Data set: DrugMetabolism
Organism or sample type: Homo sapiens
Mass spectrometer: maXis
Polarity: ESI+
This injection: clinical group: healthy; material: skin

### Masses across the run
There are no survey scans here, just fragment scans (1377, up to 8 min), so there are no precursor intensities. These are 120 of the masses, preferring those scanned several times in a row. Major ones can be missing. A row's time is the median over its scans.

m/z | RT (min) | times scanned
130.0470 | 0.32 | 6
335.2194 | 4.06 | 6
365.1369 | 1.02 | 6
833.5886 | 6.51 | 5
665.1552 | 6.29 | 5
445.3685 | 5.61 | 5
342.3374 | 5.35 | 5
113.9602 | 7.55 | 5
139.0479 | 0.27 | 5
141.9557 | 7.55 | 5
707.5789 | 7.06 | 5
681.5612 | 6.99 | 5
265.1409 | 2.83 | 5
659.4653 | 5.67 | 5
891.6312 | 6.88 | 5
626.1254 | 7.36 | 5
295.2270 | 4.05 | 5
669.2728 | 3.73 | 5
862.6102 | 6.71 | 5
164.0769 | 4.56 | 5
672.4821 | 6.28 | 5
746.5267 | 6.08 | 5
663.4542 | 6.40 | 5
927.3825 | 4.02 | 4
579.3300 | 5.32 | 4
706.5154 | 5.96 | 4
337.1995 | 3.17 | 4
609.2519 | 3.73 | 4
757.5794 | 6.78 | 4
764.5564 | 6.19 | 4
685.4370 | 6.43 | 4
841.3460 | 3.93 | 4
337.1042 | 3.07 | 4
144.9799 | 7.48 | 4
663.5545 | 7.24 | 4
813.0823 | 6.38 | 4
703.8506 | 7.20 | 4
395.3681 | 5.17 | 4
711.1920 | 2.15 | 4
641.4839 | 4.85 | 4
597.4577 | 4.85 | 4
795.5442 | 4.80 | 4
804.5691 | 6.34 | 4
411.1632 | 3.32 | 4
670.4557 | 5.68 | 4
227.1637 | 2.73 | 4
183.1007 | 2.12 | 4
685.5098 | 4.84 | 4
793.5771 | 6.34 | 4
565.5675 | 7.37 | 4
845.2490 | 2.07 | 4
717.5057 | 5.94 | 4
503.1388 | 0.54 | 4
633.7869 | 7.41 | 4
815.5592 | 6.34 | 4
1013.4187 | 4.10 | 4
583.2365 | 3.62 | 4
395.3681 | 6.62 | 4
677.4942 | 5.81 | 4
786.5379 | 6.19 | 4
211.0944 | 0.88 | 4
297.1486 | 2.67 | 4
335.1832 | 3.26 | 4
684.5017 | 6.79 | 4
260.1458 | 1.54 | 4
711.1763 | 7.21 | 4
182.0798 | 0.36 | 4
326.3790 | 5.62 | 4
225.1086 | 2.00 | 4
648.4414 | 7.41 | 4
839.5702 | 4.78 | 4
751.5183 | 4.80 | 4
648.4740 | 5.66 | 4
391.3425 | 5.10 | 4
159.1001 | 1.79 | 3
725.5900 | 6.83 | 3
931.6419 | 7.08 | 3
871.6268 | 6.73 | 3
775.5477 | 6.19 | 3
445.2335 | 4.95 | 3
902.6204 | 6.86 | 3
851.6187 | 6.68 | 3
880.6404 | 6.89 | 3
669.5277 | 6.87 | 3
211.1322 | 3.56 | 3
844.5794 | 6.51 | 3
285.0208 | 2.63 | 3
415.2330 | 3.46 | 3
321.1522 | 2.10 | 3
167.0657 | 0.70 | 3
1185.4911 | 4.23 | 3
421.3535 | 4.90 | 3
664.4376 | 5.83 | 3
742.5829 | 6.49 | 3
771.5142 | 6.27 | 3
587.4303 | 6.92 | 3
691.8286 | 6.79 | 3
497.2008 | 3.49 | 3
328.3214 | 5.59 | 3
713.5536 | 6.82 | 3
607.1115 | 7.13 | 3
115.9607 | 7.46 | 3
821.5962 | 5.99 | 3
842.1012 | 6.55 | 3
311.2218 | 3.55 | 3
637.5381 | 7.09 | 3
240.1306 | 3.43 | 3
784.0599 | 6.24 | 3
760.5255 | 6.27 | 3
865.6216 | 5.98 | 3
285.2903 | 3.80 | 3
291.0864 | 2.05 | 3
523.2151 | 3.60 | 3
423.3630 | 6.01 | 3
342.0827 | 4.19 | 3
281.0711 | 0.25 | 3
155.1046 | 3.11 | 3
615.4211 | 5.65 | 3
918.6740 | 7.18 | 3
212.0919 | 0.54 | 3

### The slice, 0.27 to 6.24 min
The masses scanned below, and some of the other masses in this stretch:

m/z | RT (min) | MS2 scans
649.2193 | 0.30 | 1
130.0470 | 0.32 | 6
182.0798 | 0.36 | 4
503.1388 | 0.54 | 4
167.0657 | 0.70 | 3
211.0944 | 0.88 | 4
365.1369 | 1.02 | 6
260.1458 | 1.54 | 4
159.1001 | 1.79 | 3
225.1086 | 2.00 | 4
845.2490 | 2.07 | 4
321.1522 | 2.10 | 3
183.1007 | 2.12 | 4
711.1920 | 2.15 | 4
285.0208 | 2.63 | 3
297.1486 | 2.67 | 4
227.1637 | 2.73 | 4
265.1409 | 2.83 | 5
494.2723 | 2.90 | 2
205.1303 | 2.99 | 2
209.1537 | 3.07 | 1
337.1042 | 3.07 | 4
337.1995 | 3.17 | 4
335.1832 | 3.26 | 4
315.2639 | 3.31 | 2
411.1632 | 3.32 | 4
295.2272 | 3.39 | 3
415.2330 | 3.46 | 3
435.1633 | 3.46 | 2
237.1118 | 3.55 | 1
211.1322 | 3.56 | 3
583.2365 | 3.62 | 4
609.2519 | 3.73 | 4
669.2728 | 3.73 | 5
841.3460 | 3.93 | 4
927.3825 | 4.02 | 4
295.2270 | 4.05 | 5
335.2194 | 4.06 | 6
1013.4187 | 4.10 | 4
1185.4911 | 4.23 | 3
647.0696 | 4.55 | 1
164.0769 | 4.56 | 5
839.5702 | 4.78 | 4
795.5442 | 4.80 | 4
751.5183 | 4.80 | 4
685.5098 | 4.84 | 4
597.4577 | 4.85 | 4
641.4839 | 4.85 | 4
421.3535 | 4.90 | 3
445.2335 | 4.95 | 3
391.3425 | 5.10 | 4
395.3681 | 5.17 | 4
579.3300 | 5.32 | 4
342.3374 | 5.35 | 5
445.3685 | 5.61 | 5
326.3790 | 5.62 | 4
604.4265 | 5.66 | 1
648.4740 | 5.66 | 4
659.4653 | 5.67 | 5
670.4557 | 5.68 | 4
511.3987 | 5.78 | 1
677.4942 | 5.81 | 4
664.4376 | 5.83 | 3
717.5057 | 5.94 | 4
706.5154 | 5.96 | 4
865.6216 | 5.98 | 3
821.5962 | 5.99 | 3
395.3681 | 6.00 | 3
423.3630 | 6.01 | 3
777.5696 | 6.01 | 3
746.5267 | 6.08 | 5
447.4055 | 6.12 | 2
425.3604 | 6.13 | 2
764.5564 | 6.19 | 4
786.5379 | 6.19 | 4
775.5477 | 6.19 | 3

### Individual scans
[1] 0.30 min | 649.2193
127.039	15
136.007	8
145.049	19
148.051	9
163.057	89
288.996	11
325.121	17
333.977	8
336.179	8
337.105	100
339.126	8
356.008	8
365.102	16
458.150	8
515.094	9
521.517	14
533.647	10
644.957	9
Ion formula probably C24H41O20+. Confidence 0.84. Likely class: Organooxygen compounds.
Peak formulas, by exact mass:
  127.039: C6H7O3+
  145.049: C6H9O4+
  325.121: C23H17O2+
  337.105: C20H17O5+
  339.126: C13H23O10+
  365.102: C14H21O11+

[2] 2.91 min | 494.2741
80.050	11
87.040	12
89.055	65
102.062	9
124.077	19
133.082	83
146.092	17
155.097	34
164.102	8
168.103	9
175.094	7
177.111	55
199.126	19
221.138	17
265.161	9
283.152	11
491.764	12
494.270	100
Ion formula probably C26H40NO8+. This ion alone may not settle the call.

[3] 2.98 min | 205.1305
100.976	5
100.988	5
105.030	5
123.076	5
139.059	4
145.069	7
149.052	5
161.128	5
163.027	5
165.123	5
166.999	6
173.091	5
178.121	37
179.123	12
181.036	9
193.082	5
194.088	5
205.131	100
The ion is C10H18N2NaO+. This scan alone may not settle the call.

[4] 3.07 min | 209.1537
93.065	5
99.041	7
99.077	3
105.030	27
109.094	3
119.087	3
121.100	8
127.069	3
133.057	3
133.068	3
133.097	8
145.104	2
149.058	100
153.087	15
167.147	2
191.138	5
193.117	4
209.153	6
Ion formula probably C13H21O2+. Much of the strong signal is not assigned to this ion.

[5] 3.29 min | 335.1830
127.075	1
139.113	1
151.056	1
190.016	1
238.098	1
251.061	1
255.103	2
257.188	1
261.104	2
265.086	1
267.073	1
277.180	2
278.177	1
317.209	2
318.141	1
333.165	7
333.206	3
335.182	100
Ion formula probably C17H28NaO5+. This ion alone may not settle the call.

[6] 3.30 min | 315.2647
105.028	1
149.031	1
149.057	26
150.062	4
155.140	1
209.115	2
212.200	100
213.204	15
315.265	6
Tentatively carboxymethyl-[3-(decanoylamino)propyl]-dimethylazanium, CCCCCCCCCC(=O)NCCC[N+](C)(C)CC(=O)O (C17H34N2O3, [M+H]+). This scan alone may not settle the call. Confidence 0.68.
Structure candidates for C17H35N2O3 [M+H]+, most likely first:
  68% carboxymethyl-[3-(decanoylamino)propyl]-dimethylazanium, CCCCCCCCCC(=O)NCCC[N+](C)(C)CC(=O)O
  32% none of these
Peak formulas, by exact mass:
  212.200: C13H26NO+ (loss of C4H9NO2)
  315.265: precursor

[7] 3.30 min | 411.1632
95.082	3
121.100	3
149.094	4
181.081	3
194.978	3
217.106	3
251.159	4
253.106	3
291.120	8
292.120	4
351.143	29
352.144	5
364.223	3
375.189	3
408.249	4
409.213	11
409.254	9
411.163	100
Ion formula probably C18H28NaO9+. This scan alone may not settle the call. Confidence 0.75.
Peak formulas, by exact mass:
  121.100: C9H13+
  217.106: C10H17O5+ (loss of C8H11NaO4)
  251.159: C13H24NaO3+ (loss of C5H4O6)
  253.106: C13H17O5+ (loss of C5H11NaO4)
  411.163: precursor

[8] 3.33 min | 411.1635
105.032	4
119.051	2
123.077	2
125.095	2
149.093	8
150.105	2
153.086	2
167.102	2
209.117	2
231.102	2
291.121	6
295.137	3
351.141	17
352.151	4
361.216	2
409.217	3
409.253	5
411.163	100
Ion formula probably C18H28NaO9+. This scan alone may not settle the call. Confidence 0.75.
Peak formulas, by exact mass:
  105.032: C7H5O+
  123.077: C6H12NaO+
  125.095: C8H13O+
  149.093: C8H14NaO+
  153.086: C7H14NaO2+
  209.117: C12H17O3+
  295.137: C12H23O8+ (loss of C6H5NaO)
  351.141: C16H24NaO7+ (loss of C2H4O2)
  411.163: precursor

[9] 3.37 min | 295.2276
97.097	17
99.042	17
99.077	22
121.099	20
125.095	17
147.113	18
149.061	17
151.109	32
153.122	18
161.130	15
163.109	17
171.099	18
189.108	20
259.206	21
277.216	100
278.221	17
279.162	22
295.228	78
The ion is C18H31O3+.

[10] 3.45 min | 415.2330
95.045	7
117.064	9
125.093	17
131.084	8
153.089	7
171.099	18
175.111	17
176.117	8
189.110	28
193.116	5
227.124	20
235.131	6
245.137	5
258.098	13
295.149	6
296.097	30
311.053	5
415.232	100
The ion is C21H35O8+. This ion alone may not settle the call. Confidence 0.93.
Peak formulas, by exact mass:
  131.084: C10H11+
  153.089: C9H13O2+
  171.099: C9H15O3+
  175.111: C12H15O+
  189.110: C9H17O4+
  227.124: C12H19O4+ (loss of C9H16O4)
  235.131: C14H19O3+ (loss of C7H16O5)
  245.137: C12H21O5+ (loss of C9H14O3)
  415.232: precursor

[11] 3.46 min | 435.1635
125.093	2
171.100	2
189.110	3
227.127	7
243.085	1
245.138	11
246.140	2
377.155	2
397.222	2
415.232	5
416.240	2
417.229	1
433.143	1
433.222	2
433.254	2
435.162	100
Ion formula probably C20H28NaO9+. This scan alone may not settle the call. Confidence 0.73.
Peak formulas, by exact mass:
  125.093: C6H14NaO+
  171.100: C9H15O3+
  189.110: C9H17O4+
  227.127: C12H19O4+
  245.138: C12H21O5+ (loss of C8H7NaO4)
  435.162: precursor

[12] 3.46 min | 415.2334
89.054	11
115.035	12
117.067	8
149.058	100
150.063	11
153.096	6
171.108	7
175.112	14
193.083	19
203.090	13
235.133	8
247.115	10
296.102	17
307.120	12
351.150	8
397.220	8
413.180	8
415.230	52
The ion is C21H35O8+. This scan alone may not settle the call. Confidence 0.93.
Peak formulas, by exact mass:
  149.058: C9H9O2+
  175.112: C12H15O+
  193.083: C11H13O3+
  203.090: C9H15O5+
  235.133: C14H19O3+ (loss of C7H16O5)
  247.115: C11H19O6+ (loss of C10H16O2)
  397.220: C21H33O7+ (loss of H2O)
  415.230: precursor

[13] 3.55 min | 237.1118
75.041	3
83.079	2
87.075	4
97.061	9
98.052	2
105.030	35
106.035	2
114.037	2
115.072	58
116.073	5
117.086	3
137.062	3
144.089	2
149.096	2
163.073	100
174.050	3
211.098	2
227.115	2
Likely formula C13H16O4 ([M+H]+, ion C13H17O4+). Confidence 0.93. Likely class: Benzene and substituted derivatives. This scan alone may not settle the call.
Structure candidates for C13H16O4 [M+H]+, most likely first:
  10% 3-propanoyloxypropyl benzoate, CCC(=O)OCCCOC(=O)c1ccccc1
  5% CC(=O)COCC(C)OC(=O)c1ccccc1 (in silico)
  85% none of these
Peak formulas, by exact mass:
  163.073: C10H11O2+ (loss of C3H6O2)

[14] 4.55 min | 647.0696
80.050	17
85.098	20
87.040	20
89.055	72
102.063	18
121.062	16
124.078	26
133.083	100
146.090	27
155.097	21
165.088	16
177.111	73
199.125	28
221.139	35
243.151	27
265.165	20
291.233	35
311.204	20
Low-mass fragments fit 146.090 C5H12N3O2+, 80.050 C5H6N+.

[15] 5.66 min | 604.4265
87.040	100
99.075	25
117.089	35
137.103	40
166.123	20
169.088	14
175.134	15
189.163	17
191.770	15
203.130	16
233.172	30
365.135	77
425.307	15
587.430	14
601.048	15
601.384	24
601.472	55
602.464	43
Low-mass fragments fit 166.123 C10H16NO+.

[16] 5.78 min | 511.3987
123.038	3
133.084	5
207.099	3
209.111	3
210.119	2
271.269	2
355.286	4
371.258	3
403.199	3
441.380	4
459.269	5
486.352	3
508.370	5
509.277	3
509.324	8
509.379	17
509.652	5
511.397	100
Ion formula probably C28H56NaO6+. This ion alone may not settle the call.

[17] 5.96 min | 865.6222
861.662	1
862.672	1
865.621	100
Ion formula probably C44H90NaO14+. This ion alone may not settle the call.

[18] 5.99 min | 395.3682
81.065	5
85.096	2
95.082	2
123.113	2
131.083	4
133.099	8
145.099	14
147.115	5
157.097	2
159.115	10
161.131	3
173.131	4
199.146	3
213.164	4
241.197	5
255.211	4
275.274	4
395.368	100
The ion is C29H47+. This scan alone may not settle the call.

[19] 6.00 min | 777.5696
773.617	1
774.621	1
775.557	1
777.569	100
The ion is C40H82NaO12+. This ion alone may not settle the call.

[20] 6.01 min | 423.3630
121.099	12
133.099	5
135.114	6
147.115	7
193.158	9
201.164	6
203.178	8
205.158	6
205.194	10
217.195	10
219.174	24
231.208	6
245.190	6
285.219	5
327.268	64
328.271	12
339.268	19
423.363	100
Likely formula C30H46O ([M+H]+, ion C30H47O+). Confidence 0.85.
Peak formulas, by exact mass:
  147.115: C11H15+
  193.158: C13H21O+
  201.164: C15H21+
  203.178: C15H23+
  205.158: C14H21O+
  205.194: C15H25+
  217.195: C16H25+
  219.174: C15H23O+
  231.208: C17H27+ (loss of C13H20O)
  245.190: C17H25O+ (loss of C13H22)
  285.219: C20H29O+ (loss of C10H18)
  327.268: C23H35O+ (loss of C7H12)
  339.268: C24H35O+ (loss of C6H12)
  423.363: precursor

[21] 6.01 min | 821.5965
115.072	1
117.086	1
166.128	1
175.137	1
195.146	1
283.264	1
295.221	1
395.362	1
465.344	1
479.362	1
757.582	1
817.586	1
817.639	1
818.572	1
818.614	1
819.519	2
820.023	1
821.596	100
Ion formula probably C42H86NaO13+. This ion alone may not settle the call.

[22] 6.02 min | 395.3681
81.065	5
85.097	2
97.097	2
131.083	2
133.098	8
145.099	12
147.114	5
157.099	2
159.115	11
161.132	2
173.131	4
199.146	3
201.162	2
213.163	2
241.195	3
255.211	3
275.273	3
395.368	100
Ion formula probably C29H47+. Confidence 0.88. Likely class: Steroids and steroid derivatives.
Structure candidates, most likely first:
  19% Ikshusterol, CCC(CCC(C)C1CCC2C3C(O)C=C4CC(O)CCC4(C)C3CCC12C)C(C)C as [M+H-2H2O]+
  4% Stigmast-4-ene-3,6-diol, CCC(CCC(C)C1CCC2C3CC(O)C4=CC(O)CCC4(C)C3CCC12C)C(C)C as [M+H-2H2O]+
  4% CCC(CCC(C)C1CCC2C3C=CC4=CC=CCC4(C)C3CCC12C)C(C)C as [M+H]+
  73% none of these
Peak formulas, by exact mass:
  145.099: C11H13+
  147.114: C11H15+
  157.099: C12H13+
  159.115: C12H15+
  161.132: C12H17+
  173.131: C13H17+
  199.146: C15H19+ (loss of C14H28)
  201.162: C15H21+ (loss of C14H26)
  213.163: C16H21+ (loss of C13H26)
  241.195: C18H25+ (loss of C11H22)
  255.211: C19H27+ (loss of C10H20)
  275.273: C20H35+ (loss of C9H12)
  395.368: precursor

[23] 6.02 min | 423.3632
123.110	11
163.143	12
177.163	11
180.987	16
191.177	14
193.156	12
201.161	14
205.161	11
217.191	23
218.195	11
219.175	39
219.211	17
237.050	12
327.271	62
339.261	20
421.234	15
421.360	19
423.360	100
Ion formula probably C30H47O+. This scan alone may not settle the call.

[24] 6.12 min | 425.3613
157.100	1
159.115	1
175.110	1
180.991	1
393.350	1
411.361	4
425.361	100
The ion is C24H50NaO4+. This ion alone may not settle the call.

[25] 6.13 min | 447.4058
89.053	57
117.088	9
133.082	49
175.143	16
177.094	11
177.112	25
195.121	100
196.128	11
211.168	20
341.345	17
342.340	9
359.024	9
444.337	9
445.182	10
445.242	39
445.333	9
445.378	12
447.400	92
Likely formula C26H54O5 ([M+H]+, ion C26H55O5+).

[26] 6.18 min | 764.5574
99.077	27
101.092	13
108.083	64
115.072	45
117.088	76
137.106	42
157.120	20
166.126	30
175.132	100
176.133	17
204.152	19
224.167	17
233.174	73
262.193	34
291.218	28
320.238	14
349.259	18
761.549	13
Ion formula probably C42H79NNaO9+. This ion alone may not settle the call.

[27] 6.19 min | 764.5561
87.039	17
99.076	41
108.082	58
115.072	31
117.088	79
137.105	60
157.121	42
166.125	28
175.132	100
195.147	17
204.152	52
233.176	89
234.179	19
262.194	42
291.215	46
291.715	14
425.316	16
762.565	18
A weak lead: HexCer 36:2;O3, C42H79NO9, [M+Na]+. This ion alone may not settle the call. Confidence 0.67.
Peak formulas, by exact mass:
  157.121: C9H17O2+
  175.132: C9H19O3+
  233.176: C12H25O4+
  291.215: C15H31O5+

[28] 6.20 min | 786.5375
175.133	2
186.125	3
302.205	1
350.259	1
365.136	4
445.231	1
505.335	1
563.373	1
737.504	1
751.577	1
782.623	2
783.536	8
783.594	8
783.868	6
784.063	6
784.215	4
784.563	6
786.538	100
Comes out with scan 27, and together they fit one molecule, C42H79NO9, as [M+Na]+ there and [M+2Na-H]+ here. Without that clue: Ion formula probably C46H77NO7P+. This ion alone may not settle the call.

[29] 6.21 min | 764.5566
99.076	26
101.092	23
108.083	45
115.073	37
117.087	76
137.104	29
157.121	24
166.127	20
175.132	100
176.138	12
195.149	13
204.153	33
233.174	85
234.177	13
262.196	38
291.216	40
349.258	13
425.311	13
Ion formula probably C42H79NNaO9+. This ion alone may not settle the call. Much of the strong signal is not assigned to this ion.

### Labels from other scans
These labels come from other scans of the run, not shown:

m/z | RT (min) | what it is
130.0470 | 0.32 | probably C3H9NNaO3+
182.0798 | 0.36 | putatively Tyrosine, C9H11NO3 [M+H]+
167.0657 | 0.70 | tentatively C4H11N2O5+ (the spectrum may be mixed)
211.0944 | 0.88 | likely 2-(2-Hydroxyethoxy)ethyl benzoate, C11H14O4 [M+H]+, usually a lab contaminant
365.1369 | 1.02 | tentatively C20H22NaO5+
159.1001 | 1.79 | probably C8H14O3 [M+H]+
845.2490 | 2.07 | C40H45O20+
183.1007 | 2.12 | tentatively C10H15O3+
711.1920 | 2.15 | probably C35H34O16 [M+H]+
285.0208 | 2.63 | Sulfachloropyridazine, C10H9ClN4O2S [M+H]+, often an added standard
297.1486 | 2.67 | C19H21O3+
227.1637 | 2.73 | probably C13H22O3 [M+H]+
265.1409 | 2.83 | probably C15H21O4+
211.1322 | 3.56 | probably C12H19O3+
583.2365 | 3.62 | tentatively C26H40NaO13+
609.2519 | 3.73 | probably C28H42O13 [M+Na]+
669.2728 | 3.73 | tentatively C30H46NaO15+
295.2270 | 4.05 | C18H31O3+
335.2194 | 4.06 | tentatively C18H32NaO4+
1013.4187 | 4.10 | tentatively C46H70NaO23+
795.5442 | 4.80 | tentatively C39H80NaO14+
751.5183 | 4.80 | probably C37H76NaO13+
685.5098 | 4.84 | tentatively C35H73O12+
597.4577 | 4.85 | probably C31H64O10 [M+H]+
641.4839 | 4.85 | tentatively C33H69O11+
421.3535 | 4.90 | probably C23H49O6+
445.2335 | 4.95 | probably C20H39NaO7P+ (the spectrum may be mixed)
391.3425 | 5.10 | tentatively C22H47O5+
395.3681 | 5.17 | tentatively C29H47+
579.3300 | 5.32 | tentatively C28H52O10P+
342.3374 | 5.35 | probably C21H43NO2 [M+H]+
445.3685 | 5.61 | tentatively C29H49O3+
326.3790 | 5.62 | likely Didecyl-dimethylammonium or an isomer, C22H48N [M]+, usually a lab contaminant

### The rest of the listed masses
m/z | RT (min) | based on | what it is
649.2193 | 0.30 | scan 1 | tentatively C24H41O20+
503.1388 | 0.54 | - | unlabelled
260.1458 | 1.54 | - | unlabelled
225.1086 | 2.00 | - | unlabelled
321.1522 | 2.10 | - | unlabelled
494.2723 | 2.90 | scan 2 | tentatively C26H40NO8+
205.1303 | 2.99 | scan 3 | probably C10H18N2NaO+
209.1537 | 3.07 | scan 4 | tentatively C13H21O2+ (the spectrum may be mixed)
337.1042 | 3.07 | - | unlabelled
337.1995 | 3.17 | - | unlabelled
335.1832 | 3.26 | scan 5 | tentatively C17H28NaO5+
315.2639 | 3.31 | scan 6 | tentatively carboxymethyl-[3-(decanoylamino)propyl]-dimethylazanium, C17H34N2O3 [M+H]+, usually a lab contaminant
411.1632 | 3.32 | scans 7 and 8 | tentatively C18H28NaO9+
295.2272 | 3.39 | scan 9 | probably C18H31O3+
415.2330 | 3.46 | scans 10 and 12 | probably C21H35O8+
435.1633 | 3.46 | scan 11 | tentatively C20H28NaO9+
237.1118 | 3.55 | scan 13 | probably C13H16O4 [M+H]+
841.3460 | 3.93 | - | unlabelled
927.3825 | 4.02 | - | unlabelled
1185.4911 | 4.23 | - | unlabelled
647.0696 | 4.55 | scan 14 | unlabelled
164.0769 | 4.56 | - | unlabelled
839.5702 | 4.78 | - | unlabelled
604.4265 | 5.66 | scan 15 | unlabelled
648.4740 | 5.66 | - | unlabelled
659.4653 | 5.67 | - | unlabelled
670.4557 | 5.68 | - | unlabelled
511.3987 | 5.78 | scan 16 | tentatively C28H56NaO6+, in a PEG-type series, so probably a contaminant
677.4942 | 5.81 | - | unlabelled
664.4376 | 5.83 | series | likely a PEG-type polymer or detergent, one of a series 44.026 Da apart in neutral mass
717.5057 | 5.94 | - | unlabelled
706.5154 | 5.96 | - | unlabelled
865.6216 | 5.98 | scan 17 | tentatively C44H90NaO14+
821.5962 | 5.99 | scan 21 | tentatively C42H86NaO13+
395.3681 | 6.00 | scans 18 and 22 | probably C29H47+
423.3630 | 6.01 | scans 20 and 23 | probably C30H46O [M+H]+
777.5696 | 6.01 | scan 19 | probably C40H82NaO12+
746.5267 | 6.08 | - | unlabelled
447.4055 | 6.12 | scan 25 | probably C26H54O5 [M+H]+
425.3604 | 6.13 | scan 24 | probably C24H50NaO4+
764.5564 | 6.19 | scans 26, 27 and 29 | tentatively HexCer 36:2;O3, C42H79NO9 [M+Na]+
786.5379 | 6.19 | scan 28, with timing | tentatively C46H77NO7P+, though it may just be [M+2Na-H]+ of the molecule that gives 764.5564 (tentatively HexCer 36:2;O3)
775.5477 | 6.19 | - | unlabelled